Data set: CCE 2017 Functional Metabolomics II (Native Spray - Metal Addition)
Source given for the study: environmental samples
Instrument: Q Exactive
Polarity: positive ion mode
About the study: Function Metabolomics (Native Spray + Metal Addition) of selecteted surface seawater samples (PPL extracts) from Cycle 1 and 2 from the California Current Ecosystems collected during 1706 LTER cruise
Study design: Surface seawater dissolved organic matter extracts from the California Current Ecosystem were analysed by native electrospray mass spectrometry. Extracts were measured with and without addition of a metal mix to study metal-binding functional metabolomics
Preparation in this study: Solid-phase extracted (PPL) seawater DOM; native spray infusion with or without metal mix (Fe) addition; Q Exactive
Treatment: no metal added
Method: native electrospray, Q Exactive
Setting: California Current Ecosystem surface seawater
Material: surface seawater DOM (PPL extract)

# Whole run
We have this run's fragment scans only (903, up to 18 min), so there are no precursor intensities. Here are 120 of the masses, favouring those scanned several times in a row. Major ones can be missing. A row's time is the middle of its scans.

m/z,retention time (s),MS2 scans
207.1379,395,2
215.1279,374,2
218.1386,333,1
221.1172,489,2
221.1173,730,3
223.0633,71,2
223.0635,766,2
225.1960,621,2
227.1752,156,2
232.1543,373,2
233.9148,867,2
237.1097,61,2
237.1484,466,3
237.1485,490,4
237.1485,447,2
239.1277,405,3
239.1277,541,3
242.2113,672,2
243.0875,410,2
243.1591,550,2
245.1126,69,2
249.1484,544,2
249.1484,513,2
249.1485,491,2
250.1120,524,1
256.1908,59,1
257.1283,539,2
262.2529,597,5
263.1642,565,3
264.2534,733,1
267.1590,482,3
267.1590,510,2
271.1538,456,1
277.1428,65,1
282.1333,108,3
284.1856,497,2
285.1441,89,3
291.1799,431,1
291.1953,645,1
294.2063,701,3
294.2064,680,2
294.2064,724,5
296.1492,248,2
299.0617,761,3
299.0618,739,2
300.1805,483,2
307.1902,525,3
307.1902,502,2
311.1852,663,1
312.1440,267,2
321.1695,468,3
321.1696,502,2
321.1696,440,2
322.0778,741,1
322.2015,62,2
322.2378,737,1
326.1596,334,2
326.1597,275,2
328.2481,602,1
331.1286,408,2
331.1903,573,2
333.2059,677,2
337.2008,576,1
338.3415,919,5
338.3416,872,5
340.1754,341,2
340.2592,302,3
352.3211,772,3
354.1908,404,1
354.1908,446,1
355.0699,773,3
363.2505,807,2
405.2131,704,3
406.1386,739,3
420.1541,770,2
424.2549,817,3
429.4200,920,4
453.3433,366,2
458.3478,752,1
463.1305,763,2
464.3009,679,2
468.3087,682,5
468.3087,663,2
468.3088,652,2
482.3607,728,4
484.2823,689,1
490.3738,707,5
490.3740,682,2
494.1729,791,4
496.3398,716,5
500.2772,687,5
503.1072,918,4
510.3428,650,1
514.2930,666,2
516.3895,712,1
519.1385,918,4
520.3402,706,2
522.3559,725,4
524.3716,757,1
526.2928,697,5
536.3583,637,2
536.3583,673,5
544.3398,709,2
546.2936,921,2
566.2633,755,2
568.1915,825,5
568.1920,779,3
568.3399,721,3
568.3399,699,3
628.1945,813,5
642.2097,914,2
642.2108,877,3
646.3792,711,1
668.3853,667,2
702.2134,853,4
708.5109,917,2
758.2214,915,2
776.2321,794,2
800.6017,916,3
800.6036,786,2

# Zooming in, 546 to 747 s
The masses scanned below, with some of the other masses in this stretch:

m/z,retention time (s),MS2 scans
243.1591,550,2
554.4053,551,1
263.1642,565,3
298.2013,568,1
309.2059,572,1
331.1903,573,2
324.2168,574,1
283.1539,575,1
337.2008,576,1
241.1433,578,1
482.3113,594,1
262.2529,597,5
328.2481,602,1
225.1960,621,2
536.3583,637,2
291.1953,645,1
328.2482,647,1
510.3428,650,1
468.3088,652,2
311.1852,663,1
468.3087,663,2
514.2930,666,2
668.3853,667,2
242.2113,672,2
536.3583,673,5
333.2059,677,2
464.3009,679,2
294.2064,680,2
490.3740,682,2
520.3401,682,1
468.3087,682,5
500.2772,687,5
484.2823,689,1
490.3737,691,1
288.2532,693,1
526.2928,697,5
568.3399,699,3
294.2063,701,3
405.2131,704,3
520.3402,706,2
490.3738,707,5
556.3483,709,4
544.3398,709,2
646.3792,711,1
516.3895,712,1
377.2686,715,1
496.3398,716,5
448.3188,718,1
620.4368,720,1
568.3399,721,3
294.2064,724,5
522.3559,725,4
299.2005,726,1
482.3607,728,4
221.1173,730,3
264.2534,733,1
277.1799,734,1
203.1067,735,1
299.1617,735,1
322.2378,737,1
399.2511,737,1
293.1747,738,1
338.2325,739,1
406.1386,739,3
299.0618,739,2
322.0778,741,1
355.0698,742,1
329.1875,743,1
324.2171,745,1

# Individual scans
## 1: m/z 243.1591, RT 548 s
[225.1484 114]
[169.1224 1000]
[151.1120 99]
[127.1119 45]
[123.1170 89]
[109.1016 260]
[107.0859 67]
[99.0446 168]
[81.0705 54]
Likely formula C13H22O4 ([M+H]+, ion C13H23O4+). (p = 0.89).
Annotated peaks: 81.0705: C6H9+; 99.0446: C5H7O2+; 107.0859: C8H11+; 109.1016: C8H13+; 123.1170: C9H15+; 127.1119: C8H15O+; 151.1120: C10H15O+ (C3H8O3 lost); 169.1224: C10H17O2+ (C3H6O2 lost); 225.1484: C13H21O3+ (H2O lost)

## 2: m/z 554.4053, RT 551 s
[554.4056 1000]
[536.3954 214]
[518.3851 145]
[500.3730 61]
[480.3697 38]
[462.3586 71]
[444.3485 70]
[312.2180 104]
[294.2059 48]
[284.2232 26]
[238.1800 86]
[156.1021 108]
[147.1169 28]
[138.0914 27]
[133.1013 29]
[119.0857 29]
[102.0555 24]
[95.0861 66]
Ion formula C31H56NO7+; adduct and structure open. (p = 0.91).
Annotated peaks: 95.0861: C7H11+; 102.0555: C4H8NO2+; 119.0857: C9H11+; 133.1013: C10H13+; 138.0914: C8H12NO+; 147.1169: C11H15+; 156.1021: C8H14NO2+; 238.1800: C14H24NO2+; 284.2232: C16H30NO3+; 312.2180: C17H30NO4+; 444.3485: C28H46NO3+; 462.3586: C28H48NO4+ (C3H8O3 lost); 480.3697: C28H50NO5+ (C3H6O2 lost); 518.3851: C31H52NO5+ (2 H2O lost); 536.3954: C31H54NO6+ (H2O lost); 554.4056: precursor

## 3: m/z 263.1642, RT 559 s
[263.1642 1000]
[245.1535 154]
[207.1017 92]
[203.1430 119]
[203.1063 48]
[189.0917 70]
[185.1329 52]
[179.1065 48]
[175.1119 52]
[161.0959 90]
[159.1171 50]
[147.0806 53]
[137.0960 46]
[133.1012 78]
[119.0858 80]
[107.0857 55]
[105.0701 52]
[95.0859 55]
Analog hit: artemisinin | CC1CCC2C(C)C(=O)OC3OC4(C)CCC1C32OO4 | [M+H-H2O]+ | delta -1.9793 | +CH2 -O. Ion formula C16H23O3+. The formula is firmer than the structure.
Annotated peaks: 95.0859: C7H11+; 105.0701: C8H9+; 107.0857: C8H11+; 119.0858: C9H11+; 133.1012: C10H13+; 147.0806: C10H11O+; 159.1171: C12H15+; 161.0959: C11H13O+; 175.1119: C12H15O+ (C4H8O2 lost); 179.1065: C11H15O2+ (C5H8O lost); 185.1329: C14H17+ (C2H6O3 lost); 189.0917: C12H13O2+ (C4H10O lost); 203.1430: C14H19O+ (C2H4O2 lost); 207.1017: C12H15O3+ (C4H8 lost); 245.1535: C16H21O2+ (H2O lost); 263.1642: precursor

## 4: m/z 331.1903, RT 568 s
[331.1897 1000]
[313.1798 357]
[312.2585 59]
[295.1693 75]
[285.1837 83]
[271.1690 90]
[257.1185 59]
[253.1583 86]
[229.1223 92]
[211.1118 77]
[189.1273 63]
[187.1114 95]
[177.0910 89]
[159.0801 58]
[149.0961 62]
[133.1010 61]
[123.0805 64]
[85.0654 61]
Ion formula C20H27O4+; adduct and structure open. (p = 1.00).
Annotated peaks: 85.0654: C5H9O+; 123.0805: C8H11O+; 133.1010: C10H13+; 149.0961: C10H13O+; 159.0801: C11H11O+; 177.0910: C11H13O2+; 189.1273: C13H17O+; 211.1118: C15H15O+; 229.1223: C15H17O2+; 257.1185: C16H17O3+ (C4H10O lost); 295.1693: C20H23O2+ (2 H2O lost); 313.1798: C20H25O3+ (H2O lost); 331.1897: precursor

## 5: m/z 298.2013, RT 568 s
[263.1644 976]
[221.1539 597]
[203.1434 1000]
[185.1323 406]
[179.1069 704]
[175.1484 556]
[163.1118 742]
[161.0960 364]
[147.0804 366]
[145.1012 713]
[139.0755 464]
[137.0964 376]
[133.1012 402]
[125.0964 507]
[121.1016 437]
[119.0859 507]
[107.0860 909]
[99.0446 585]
Ion formula C16H28NO4+; adduct and structure open. (p = 1.00).
Annotated peaks: 99.0446: C5H7O2+; 107.0860: C8H11+; 119.0859: C9H11+; 125.0964: C8H13O+; 133.1012: C10H13+; 137.0964: C9H13O+; 139.0755: C8H11O2+; 145.1012: C11H13+; 147.0804: C10H11O+; 161.0960: C11H13O+; 163.1118: C11H15O+; 175.1484: C13H19+; 179.1069: C11H15O2+; 185.1323: C14H17+; 203.1434: C14H19O+; 221.1539: C14H21O2+ (C2H7NO2 lost); 263.1644: C16H23O3+ (H2O + NH3 lost)

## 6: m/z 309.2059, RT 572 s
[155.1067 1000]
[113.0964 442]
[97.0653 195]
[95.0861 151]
Ion formula C18H29O4+; adduct and structure open. (p = 0.99).
Annotated peaks: 95.0861: C7H11+; 97.0653: C6H9O+; 113.0964: C7H13O+; 155.1067: C9H15O2+

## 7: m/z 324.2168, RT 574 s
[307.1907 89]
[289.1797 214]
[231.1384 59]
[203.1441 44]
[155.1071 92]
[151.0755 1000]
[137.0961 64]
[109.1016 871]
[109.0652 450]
Ion formula C18H30NO4+; adduct and structure open. (p = 1.00).
Annotated peaks: 109.0652: C7H9O+; 109.1016: C8H13+; 137.0961: C9H13O+; 151.0755: C9H11O2+; 155.1071: C9H15O2+; 203.1441: C14H19O+; 231.1384: C15H19O2+; 289.1797: C18H25O3+ (H2O + NH3 lost); 307.1907: C18H27O4+ (NH3 lost)

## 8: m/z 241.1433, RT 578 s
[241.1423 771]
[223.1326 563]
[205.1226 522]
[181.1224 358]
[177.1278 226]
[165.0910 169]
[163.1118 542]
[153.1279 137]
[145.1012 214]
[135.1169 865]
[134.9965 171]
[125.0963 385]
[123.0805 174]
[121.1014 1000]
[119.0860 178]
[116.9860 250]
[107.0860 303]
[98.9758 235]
Mass differences fit H2O to 223.1326, 2 H2O to 205.1226, C2H4O2 to 181.1224, CH2O2 + H2O to 177.1278. Fragments with one fitting formula: 153.1279 C10H17O+, 135.1169 C10H15+, 125.0963 C8H13O+, 123.0805 C8H11O+, 119.0860 C9H11+, 107.0860 C8H11+.

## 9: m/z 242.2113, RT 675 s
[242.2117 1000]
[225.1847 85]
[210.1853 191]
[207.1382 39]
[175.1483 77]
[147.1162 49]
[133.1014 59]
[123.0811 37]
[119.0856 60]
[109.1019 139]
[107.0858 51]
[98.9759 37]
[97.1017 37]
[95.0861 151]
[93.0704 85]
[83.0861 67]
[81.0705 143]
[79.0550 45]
Tentatively methyl (Z)-13-aminotridec-8-enoate, COC(=O)CCCCCCC=CCCCCN or a related isomer (C14H27NO2, [M+H]+). (p = 0.54).
Annotated peaks: 79.0550: C6H7+; 81.0705: C6H9+; 83.0861: C6H11+; 93.0704: C7H9+; 95.0861: C7H11+; 97.1017: C7H13+; 107.0858: C8H11+; 109.1019: C8H13+; 119.0856: C9H11+; 123.0811: C8H11O+; 133.1014: C10H13+; 175.1483: C13H19+; 210.1853: C13H24NO+ (CH4O lost); 225.1847: C14H25O2+ (NH3 lost); 242.2117: precursor

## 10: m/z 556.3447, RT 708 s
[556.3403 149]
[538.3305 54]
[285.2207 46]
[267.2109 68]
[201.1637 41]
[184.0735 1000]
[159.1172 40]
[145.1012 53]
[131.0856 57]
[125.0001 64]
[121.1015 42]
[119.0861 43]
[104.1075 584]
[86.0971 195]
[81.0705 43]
Fragments with one fitting formula: 145.1012 C11H13+, 131.0856 C10H11+, 104.1075 C5H14NO+, 86.0971 C5H12N+. Possible markers: 104.1075 (choline). Candidate ion formulas, none certain: C27H51NNaO9+ 0.08.

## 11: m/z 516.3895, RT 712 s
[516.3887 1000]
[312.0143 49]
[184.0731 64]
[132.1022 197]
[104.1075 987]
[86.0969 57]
Tentatively LDGCC 18:1, CCCCCCCCC=CCCCCCCCC(=O)OCC(O)COC(OCC[N+](C)(C)C)C(=O)[O-] or a related isomer (C28H53NO7, [M+H]+). (p = 0.62).
Annotated peaks: 86.0969: C5H12N+; 104.1075: C5H14NO+; 132.1022: C6H14NO2+; 516.3887: precursor

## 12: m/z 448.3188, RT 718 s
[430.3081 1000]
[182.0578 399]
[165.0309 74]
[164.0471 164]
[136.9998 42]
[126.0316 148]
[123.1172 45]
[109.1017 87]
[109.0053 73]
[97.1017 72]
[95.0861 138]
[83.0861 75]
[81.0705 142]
Likely formula C23H46NO5P ([M+H]+, ion C23H47NO5P+). (p = 0.75).
Annotated peaks: 81.0705: C6H9+; 83.0861: C6H11+; 95.0861: C7H11+; 97.1017: C7H13+; 109.0053: C2H6O3P+; 109.1017: C8H13+; 123.1172: C9H15+; 126.0316: C2H9NO3P+; 136.9998: C3H6O4P+; 164.0471: C5H11NO3P+; 165.0309: C5H10O4P+; 182.0578: C5H13NO4P+; 430.3081: C23H45NO4P+ (H2O lost)

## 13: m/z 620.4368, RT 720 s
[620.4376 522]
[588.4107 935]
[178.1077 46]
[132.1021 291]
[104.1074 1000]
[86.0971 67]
Candidate ion formulas, none certain: C32H62NO10+ 0.76. If C32H62NO10+: peaks explained: 588.4107 C31H58NO9+, 178.1077 C7H16NO4+.

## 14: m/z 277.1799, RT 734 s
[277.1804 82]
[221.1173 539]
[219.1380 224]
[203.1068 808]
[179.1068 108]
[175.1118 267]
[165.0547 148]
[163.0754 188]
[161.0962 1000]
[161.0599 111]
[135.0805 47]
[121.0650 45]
Ion formula C17H25O3+; adduct and structure open. (p = 1.00).
Annotated peaks: 121.0650: C8H9O+; 135.0805: C9H11O+; 161.0599: C10H9O2+; 161.0962: C11H13O+; 163.0754: C10H11O2+; 165.0547: C9H9O3+; 175.1118: C12H15O+; 179.1068: C11H15O2+ (C6H10O lost); 203.1068: C13H15O2+ (C4H10O lost); 219.1380: C14H19O2+ (C3H6O lost); 221.1173: C13H17O3+ (C4H8 lost); 277.1804: precursor

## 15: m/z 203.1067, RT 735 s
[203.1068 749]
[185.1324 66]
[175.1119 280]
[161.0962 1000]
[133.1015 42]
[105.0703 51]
Ion formula C13H15O2+; adduct and structure open. (p = 1.00).
Annotated peaks: 105.0703: C8H9+ (C5H6O2 lost); 133.1015: C10H13+ (C3H2O2 lost); 161.0962: C11H13O+ (C2H2O lost); 175.1119: C12H15O+ (CO lost); 203.1068: precursor

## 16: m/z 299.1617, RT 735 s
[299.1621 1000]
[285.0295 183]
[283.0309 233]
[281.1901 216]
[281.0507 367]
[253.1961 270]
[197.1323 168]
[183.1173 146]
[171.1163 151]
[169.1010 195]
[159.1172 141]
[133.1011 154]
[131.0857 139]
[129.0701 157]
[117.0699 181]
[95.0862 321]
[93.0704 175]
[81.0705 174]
Ion formula C17H24NaO3+; adduct and structure open. This ion alone may not settle the call. (p = 0.98).
Annotated peaks: 81.0705: C6H9+; 93.0704: C7H9+; 95.0862: C7H11+; 117.0699: C9H9+; 129.0701: C10H9+; 131.0857: C10H11+; 133.1011: C10H13+; 159.1172: C12H15+; 169.1010: C13H13+; 183.1173: C14H15+; 197.1323: C15H17+; 299.1621: precursor

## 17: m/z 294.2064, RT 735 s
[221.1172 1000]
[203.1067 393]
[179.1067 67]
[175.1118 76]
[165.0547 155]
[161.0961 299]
Ion formula C17H28NO3+; adduct and structure open. (p = 1.00). Class: Benzene and substituted derivatives.
Annotated peaks: 161.0961: C11H13O+; 165.0547: C9H9O3+; 175.1118: C12H15O+; 179.1067: C11H15O2+; 221.1172: C13H17O3+ (C4H11N lost)

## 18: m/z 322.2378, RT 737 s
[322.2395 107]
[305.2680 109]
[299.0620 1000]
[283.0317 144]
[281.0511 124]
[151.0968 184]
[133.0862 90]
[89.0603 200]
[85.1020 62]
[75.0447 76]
Fragments with one fitting formula: 133.0862 C6H13O3+, 89.0603 C4H9O2+, 85.1020 C6H13+, 75.0447 C3H7O2+. Possible markers: 89.0603 (polyethylene glycol unit).

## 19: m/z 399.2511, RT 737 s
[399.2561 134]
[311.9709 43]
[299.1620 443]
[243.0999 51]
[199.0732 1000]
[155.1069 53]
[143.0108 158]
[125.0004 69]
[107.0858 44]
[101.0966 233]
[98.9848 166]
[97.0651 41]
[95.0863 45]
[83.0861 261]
Formula C18H39O7P, ion [M+H]+. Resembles Tri(butoxyethyl)phosphate (CCCCOCCOP(=O)(OCCOCCCC)OCCOCCCC) but not peak for peak; possibly an isomer.
Annotated peaks: 83.0861: C6H11+; 98.9848: H4O4P+; 101.0966: C6H13O+; 125.0004: C2H6O4P+; 143.0108: C2H8O5P+; 199.0732: C6H16O5P+; 243.0999: C8H20O6P+; 299.1620: C12H28O6P+; 399.2561: precursor

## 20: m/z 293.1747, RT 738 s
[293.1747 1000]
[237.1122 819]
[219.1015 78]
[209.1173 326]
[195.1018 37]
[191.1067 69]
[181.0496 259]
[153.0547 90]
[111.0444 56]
Ion formula C17H25O4+; adduct and structure open. (p = 0.99).
Annotated peaks: 111.0444: C6H7O2+; 153.0547: C8H9O3+; 181.0496: C9H9O4+; 191.1067: C12H15O2+; 195.1018: C11H15O3+ (C6H10O lost); 209.1173: C12H17O3+ (C5H8O lost); 219.1015: C13H15O3+ (C4H10O lost); 237.1122: C13H17O4+ (C4H8 lost); 293.1747: precursor

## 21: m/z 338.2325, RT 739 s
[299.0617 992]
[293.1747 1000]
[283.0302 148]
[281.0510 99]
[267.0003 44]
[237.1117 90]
Likely siloxane background ion. (p = 0.95)

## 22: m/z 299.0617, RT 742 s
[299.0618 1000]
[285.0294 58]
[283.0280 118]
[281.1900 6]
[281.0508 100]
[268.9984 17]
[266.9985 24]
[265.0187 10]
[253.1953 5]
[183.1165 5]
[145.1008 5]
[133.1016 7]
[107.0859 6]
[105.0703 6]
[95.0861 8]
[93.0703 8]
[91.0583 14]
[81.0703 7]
Likely metal adduct ion. (p = 0.52)

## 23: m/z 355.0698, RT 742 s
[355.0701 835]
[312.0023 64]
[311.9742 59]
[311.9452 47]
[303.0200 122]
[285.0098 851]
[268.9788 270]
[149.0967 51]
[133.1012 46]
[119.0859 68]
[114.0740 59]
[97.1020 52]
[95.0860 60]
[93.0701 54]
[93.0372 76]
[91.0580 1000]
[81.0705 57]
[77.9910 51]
Likely siloxane background ion. A better scan would help confirm this. (p = 0.93)

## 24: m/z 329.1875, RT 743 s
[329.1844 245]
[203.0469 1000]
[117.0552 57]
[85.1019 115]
Likely formula C17H29O4P ([M+H]+, ion C17H30O4P+). (p = 0.73).
Annotated peaks: 85.1019: C6H13+; 203.0469: C8H12O4P+

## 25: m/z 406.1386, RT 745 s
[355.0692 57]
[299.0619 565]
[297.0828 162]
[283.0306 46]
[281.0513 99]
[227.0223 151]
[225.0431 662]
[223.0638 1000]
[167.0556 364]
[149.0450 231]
Likely siloxane background ion. (p = 0.95)

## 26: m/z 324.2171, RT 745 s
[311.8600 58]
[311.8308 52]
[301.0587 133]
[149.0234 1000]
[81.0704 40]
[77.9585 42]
Ion formula C18H30NO4+; adduct and structure open. (p = 0.98). Class: Benzene and substituted derivatives.
Annotated peaks: 81.0704: C6H9+; 149.0234: C8H5O3+

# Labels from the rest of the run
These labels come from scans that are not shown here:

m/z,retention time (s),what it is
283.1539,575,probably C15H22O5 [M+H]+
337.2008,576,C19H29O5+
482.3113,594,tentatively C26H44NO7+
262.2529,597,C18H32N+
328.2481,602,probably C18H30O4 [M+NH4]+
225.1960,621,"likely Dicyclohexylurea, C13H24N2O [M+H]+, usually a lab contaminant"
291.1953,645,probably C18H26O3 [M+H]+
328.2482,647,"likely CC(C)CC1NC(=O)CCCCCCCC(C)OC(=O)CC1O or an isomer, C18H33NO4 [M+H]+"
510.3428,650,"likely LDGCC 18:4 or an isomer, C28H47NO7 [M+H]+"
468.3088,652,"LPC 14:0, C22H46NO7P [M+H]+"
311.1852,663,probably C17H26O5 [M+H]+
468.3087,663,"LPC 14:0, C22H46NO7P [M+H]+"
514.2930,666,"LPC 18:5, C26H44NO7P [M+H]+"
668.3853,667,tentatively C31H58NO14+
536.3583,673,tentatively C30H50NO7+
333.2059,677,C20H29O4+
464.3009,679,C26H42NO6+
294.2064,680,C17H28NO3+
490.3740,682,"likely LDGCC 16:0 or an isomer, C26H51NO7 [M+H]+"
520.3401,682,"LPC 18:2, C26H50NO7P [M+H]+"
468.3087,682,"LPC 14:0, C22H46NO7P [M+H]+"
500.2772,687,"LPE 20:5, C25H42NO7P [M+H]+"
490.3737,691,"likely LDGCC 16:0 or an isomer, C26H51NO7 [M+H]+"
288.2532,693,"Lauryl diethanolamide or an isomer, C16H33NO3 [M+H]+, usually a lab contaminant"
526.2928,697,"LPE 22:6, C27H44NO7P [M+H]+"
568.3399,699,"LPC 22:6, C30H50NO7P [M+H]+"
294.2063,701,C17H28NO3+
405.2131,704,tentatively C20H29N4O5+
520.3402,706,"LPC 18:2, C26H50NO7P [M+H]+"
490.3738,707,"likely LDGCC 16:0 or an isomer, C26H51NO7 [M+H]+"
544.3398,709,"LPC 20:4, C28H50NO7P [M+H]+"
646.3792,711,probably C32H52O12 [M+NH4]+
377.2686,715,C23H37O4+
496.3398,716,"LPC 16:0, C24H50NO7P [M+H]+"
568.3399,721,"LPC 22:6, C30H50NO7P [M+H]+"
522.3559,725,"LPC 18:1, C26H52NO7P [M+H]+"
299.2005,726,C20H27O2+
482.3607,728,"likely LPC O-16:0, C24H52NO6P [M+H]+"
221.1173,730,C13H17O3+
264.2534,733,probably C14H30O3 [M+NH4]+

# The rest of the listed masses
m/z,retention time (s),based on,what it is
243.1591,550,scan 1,probably C13H22O4 [M+H]+
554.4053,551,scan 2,C31H56NO7+
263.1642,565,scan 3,C16H23O3+
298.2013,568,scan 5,C16H28NO4+
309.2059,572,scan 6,C18H29O4+
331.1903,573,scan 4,C20H27O4+
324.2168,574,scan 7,C18H30NO4+
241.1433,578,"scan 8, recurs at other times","unknown (perhaps background, or a peak's tail)"
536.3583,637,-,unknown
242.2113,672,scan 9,"tentatively methyl (Z)-13-aminotridec-8-enoate or an isomer, C14H27NO2 [M+H]+"
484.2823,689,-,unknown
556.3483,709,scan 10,unknown
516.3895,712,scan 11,"tentatively LDGCC 18:1 or an isomer, C28H53NO7 [M+H]+"
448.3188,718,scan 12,probably C23H46NO5P [M+H]+
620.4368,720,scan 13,unknown
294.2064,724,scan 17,C17H28NO3+
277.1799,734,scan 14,C17H25O3+
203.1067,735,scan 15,C13H15O2+
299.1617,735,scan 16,probably C17H24NaO3+
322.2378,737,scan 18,unknown
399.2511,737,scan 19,"tentatively Tri(butoxyethyl)phosphate or an isomer, C18H39O7P [M+H]+, usually a lab contaminant"
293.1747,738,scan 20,C17H25O4+
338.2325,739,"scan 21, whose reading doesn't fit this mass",unknown
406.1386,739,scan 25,probably a siloxane background ion
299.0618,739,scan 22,probably a metal adduct ion
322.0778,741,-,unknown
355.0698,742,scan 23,probably a siloxane background ion
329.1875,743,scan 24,probably C17H29O4P [M+H]+
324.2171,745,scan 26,C18H30NO4+